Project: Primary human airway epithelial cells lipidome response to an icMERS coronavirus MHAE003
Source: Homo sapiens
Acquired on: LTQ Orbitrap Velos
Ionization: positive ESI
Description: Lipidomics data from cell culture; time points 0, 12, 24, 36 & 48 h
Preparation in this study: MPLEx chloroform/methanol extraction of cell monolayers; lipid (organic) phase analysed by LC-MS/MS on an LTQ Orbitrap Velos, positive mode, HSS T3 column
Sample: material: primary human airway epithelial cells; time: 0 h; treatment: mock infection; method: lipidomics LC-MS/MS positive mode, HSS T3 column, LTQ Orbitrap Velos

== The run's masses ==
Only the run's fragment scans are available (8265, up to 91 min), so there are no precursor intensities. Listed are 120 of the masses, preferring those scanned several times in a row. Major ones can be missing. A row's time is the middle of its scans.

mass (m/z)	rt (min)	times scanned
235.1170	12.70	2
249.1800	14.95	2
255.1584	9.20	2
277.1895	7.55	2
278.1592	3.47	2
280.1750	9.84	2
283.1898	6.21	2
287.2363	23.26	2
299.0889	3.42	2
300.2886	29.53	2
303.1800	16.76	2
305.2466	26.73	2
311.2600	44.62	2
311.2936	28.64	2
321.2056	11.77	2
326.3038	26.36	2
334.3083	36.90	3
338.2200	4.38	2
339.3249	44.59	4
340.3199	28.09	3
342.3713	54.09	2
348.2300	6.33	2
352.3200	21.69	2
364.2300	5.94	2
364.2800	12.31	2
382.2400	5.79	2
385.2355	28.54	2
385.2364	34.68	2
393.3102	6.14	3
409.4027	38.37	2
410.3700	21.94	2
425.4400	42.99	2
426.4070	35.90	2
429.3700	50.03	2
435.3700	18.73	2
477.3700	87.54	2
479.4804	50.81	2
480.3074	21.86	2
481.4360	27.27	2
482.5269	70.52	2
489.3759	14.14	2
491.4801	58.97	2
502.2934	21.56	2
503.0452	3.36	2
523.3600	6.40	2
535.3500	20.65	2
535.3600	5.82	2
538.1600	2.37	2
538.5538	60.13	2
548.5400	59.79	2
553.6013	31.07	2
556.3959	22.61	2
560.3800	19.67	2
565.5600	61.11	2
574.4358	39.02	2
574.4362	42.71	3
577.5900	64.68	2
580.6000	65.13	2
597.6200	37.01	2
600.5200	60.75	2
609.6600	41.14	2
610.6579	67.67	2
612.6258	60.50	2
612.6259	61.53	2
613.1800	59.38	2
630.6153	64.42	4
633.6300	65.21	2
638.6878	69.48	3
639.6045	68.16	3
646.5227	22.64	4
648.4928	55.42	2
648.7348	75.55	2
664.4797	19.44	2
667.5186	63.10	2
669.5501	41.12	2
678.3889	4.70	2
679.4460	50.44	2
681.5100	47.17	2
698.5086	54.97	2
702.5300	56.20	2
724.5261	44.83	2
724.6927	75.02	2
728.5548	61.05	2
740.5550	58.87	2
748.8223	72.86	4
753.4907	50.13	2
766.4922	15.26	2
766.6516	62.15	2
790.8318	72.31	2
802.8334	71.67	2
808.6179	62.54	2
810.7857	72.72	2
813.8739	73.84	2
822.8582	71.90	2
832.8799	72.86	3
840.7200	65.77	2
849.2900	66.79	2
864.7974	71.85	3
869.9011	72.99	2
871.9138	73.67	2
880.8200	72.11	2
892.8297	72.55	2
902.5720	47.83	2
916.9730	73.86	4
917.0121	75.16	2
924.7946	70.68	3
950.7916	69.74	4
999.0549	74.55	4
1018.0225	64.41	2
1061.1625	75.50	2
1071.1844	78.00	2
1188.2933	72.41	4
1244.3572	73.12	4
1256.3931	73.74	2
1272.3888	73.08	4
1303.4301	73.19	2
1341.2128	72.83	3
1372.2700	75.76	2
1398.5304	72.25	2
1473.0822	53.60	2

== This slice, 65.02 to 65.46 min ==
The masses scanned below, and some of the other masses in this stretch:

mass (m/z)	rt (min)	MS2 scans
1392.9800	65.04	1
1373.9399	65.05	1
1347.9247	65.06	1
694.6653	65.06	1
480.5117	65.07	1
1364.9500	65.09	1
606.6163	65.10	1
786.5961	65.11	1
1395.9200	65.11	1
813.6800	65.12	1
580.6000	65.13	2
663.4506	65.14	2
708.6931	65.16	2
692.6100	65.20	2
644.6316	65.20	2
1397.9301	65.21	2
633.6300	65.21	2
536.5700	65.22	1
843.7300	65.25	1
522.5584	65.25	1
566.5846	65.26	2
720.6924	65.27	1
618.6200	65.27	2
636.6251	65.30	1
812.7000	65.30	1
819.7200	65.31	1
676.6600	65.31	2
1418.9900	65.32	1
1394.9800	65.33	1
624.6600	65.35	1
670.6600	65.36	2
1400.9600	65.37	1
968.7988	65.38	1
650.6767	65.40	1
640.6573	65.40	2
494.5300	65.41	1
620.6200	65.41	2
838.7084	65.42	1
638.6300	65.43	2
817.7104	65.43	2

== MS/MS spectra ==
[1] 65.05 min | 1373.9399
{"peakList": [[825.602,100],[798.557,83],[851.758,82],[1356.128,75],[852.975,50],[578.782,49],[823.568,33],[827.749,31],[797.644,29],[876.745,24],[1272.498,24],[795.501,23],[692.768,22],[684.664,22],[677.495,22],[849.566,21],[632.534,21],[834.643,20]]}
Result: Ion formula probably C75H139O17P2+. This ion alone may not settle the call. Much of the strong signal is not assigned to this ion.

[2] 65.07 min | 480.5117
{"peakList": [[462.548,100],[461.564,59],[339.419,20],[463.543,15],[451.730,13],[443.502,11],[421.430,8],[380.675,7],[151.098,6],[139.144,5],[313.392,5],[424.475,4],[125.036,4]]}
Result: Likely inorganic or metal-containing ion. Confidence 0.65.

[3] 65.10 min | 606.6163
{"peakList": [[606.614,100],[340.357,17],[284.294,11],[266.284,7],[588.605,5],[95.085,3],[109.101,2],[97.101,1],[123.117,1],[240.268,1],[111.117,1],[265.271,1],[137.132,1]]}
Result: Peaks explained: 340.357 C22H46NO+, 284.294 C18H38NO+, 266.284 C18H36N+. Tentatively the lipid Cer 40:0;O2 (C40H81NO3, [M+H-H2O]+). Confidence 0.61.

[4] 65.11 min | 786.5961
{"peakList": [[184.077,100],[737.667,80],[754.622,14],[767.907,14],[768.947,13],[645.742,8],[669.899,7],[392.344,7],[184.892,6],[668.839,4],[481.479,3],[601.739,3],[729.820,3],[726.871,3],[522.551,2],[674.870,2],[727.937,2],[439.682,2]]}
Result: Ion formula probably C44H85NO8P+.

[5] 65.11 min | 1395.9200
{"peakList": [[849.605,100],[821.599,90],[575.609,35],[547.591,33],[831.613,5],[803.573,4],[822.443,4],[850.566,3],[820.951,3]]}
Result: Ion formula probably C75H138NaO17P2+. A better scan would help confirm this. Much of the strong signal is not assigned to this ion.

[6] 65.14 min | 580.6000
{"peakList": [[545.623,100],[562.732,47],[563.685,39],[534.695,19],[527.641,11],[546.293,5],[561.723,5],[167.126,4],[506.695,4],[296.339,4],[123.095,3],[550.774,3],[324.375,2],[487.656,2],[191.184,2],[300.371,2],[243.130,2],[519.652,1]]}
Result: Composition C38H78NO2+; not identified further. A better scan would help confirm this. Much of the strong signal is not assigned to this ion.

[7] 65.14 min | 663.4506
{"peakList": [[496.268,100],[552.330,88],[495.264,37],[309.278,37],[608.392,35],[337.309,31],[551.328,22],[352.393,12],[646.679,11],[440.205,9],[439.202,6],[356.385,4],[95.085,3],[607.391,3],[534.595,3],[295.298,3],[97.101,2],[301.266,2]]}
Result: Peaks explained: 551.328 C34H48O4P+, 495.264 C30H40O4P+, 439.202 C26H32O4P+. Composition C42H64O4P+; not identified further. Much of the strong signal is not assigned to this ion.

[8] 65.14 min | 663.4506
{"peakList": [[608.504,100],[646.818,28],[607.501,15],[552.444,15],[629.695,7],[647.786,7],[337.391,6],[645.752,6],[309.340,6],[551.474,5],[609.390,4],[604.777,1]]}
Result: Composition C42H64O4P+; not identified further. A better scan would help confirm this. Much of the strong signal is not assigned to this ion.

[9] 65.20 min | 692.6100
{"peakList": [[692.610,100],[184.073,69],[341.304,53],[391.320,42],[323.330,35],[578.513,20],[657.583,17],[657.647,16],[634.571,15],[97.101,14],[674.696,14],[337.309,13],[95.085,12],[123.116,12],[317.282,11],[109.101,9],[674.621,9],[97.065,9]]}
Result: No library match. No formula scored well. By mass alone: 123.116 C9H15+, 109.101 C8H13+, 97.101 C7H13+, 97.065 C6H9O+, 95.085 C7H11+.

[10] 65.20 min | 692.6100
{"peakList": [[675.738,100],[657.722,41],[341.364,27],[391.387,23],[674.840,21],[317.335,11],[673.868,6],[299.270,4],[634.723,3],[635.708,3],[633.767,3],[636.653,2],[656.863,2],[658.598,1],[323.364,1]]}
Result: Likely inorganic or metal-containing ion. Confidence 0.65.

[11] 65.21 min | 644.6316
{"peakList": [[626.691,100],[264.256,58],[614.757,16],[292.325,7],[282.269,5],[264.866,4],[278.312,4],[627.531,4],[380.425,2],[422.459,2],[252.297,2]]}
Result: Composition C43H82NO2+; not identified further. A better scan would help confirm this. Much of the strong signal is not assigned to this ion.

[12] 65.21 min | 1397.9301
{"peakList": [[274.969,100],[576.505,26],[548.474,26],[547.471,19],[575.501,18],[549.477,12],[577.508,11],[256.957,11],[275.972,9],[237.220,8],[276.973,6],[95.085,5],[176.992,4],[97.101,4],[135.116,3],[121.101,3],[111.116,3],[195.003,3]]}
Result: Ion formula probably C75H138NaO17P2+. The selected precursor is its M+2 isotope peak.

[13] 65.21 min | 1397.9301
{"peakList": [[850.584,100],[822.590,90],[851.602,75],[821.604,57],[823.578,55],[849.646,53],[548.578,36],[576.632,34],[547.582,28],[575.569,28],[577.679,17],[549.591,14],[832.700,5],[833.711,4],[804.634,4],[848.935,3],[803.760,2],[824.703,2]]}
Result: Ion formula probably C75H138NaO17P2+. The selected precursor is its M+2 isotope peak.

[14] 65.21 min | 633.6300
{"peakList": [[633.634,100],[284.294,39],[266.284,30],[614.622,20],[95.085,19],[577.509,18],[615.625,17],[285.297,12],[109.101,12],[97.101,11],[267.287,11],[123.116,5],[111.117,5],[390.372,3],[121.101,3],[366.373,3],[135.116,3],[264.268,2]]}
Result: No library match. No formula scored well. By mass alone: 123.116 C9H15+, 111.117 C8H15+, 109.101 C8H13+, 97.101 C7H13+, 95.085 C7H11+.

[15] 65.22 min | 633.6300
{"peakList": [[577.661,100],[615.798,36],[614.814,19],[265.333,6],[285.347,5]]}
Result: Likely inorganic or metal-containing ion. Confidence 0.65.

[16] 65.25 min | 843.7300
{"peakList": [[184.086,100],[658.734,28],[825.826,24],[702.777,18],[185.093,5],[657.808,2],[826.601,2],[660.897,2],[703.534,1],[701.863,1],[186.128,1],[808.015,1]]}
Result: Tentatively the lipid SM 44:1;O2 (C49H99N2O6P, [M+H]+). A better scan would help confirm this. Confidence 0.69.

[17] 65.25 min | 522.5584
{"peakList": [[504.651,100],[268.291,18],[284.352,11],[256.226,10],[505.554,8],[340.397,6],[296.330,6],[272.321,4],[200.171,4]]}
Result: Composition C35H72NO+; not identified further. A better scan would help confirm this.

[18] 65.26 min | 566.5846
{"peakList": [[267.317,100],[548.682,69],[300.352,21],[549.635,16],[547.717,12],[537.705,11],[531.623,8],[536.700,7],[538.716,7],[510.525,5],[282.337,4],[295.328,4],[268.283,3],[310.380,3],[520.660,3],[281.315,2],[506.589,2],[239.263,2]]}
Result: Composition C37H76NO2+; not identified further. A better scan would help confirm this. Much of the strong signal is not assigned to this ion.

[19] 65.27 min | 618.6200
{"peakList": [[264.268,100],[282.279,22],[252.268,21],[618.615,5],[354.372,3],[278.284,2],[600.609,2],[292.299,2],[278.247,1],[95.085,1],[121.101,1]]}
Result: Likely formula C41H81NO3 ([M+H-H2O]+, ion C41H80NO2+). Confidence 0.96. Class: Sphingolipids.

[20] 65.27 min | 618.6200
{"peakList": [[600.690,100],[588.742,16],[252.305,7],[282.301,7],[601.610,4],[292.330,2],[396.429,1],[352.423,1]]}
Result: Likely inorganic or metal-containing ion. Confidence 0.65.

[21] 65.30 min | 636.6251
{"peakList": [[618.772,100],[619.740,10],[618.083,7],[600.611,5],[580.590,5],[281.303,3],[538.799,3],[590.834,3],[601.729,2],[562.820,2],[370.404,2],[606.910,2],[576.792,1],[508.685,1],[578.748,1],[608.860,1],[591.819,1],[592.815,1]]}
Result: Composition C41H82NO3+; not identified further. A better scan would help confirm this.

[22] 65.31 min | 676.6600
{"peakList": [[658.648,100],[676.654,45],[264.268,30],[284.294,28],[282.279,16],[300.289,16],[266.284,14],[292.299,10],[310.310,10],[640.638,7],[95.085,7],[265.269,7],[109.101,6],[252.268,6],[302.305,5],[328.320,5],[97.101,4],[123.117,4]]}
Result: Assigned ions: 658.648 C44H84NO2+, 284.294 C18H38NO+, 264.268 C18H34N+. Likely formula C44H85NO3 ([M+H]+, ion C44H86NO3+). Confidence 0.99. Class: Sphingolipids.

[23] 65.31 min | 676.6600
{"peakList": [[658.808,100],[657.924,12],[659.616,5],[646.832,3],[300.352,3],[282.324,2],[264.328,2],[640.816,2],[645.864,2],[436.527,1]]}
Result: Likely inorganic or metal-containing ion. Confidence 0.65.

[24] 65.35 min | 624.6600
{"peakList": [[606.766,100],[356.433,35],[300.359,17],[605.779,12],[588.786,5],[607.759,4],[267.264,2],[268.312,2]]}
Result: Likely inorganic or metal-containing ion. A better scan would help confirm this. Confidence 0.76.

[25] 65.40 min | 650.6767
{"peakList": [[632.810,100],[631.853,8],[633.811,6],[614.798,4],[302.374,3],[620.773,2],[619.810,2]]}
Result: Likely inorganic or metal-containing ion. Confidence 0.65.

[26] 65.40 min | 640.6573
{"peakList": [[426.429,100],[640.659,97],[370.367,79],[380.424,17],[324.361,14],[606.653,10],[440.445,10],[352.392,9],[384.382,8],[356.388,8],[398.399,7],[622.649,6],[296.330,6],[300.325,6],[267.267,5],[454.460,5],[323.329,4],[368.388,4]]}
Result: Fragment formulas: 440.445 C28H58NO2+, 426.429 C27H56NO2+, 380.424 C26H54N+, 370.367 C23H48NO2+, 352.392 C24H50N+, 324.361 C22H46N+. Ion formula probably C41H86NO3+. Confidence 0.81.

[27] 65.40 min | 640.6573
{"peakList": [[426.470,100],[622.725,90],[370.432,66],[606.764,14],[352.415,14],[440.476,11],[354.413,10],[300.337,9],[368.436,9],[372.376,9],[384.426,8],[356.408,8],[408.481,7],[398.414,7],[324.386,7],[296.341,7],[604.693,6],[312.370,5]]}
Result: Ion formula probably C41H86NO3+. A better scan would help confirm this. Much of the strong signal is not assigned to this ion.

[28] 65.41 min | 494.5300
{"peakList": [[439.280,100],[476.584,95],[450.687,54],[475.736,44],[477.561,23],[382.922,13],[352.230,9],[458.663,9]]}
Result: Likely inorganic or metal-containing ion. Confidence 0.65.

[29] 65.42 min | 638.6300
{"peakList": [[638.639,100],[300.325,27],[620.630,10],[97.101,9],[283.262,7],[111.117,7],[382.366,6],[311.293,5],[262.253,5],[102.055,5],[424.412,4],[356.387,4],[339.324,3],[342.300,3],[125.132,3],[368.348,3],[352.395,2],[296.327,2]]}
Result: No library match. No formula scored well. By mass alone: 125.132 C9H17+, 111.117 C8H15+, 102.055 C4H8NO2+, 97.101 C7H13+.

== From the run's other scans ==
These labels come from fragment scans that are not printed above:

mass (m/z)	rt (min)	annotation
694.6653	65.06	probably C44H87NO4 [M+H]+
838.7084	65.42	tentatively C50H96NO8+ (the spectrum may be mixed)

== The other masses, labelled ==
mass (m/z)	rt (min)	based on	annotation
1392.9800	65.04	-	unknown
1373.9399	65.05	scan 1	tentatively C75H139O17P2+ (the spectrum may be mixed)
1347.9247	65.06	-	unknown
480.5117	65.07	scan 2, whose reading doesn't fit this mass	unknown
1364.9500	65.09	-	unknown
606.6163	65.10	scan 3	tentatively Cer 40:0;O2, C40H81NO3 [M+H-H2O]+
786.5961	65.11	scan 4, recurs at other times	tentatively C44H85NO8P+ (perhaps background, or a peak's tail)
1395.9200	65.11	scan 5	tentatively C75H138NaO17P2+ (the spectrum may be mixed)
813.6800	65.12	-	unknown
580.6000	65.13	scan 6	probably C38H78NO2+ (the spectrum may be mixed)
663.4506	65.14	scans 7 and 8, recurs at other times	probably C42H64O4P+ (the spectrum may be mixed) (perhaps background, or a peak's tail)
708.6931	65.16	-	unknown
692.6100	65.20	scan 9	unknown
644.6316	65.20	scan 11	probably C43H82NO2+ (the spectrum may be mixed)
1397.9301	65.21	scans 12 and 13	perhaps an isotope peak of C75H138NaO17P2+
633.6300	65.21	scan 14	unknown
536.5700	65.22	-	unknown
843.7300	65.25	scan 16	tentatively SM 44:1;O2, C49H99N2O6P [M+H]+
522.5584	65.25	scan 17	probably C35H72NO+
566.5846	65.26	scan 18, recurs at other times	probably C37H76NO2+ (the spectrum may be mixed) (perhaps background, or a peak's tail)
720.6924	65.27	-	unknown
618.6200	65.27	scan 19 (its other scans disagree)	probably C41H81NO3 [M+H-H2O]+
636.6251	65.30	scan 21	probably C41H82NO3+
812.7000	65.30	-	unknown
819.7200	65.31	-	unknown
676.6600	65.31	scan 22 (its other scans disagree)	probably C44H85NO3 [M+H]+
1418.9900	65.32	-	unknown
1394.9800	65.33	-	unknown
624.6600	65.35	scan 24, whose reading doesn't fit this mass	unknown
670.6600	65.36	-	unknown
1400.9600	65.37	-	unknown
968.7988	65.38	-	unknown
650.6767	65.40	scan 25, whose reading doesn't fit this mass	unknown
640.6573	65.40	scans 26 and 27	tentatively C41H86NO3+
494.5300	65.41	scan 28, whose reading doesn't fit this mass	unknown
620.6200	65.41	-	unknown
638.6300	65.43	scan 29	unknown
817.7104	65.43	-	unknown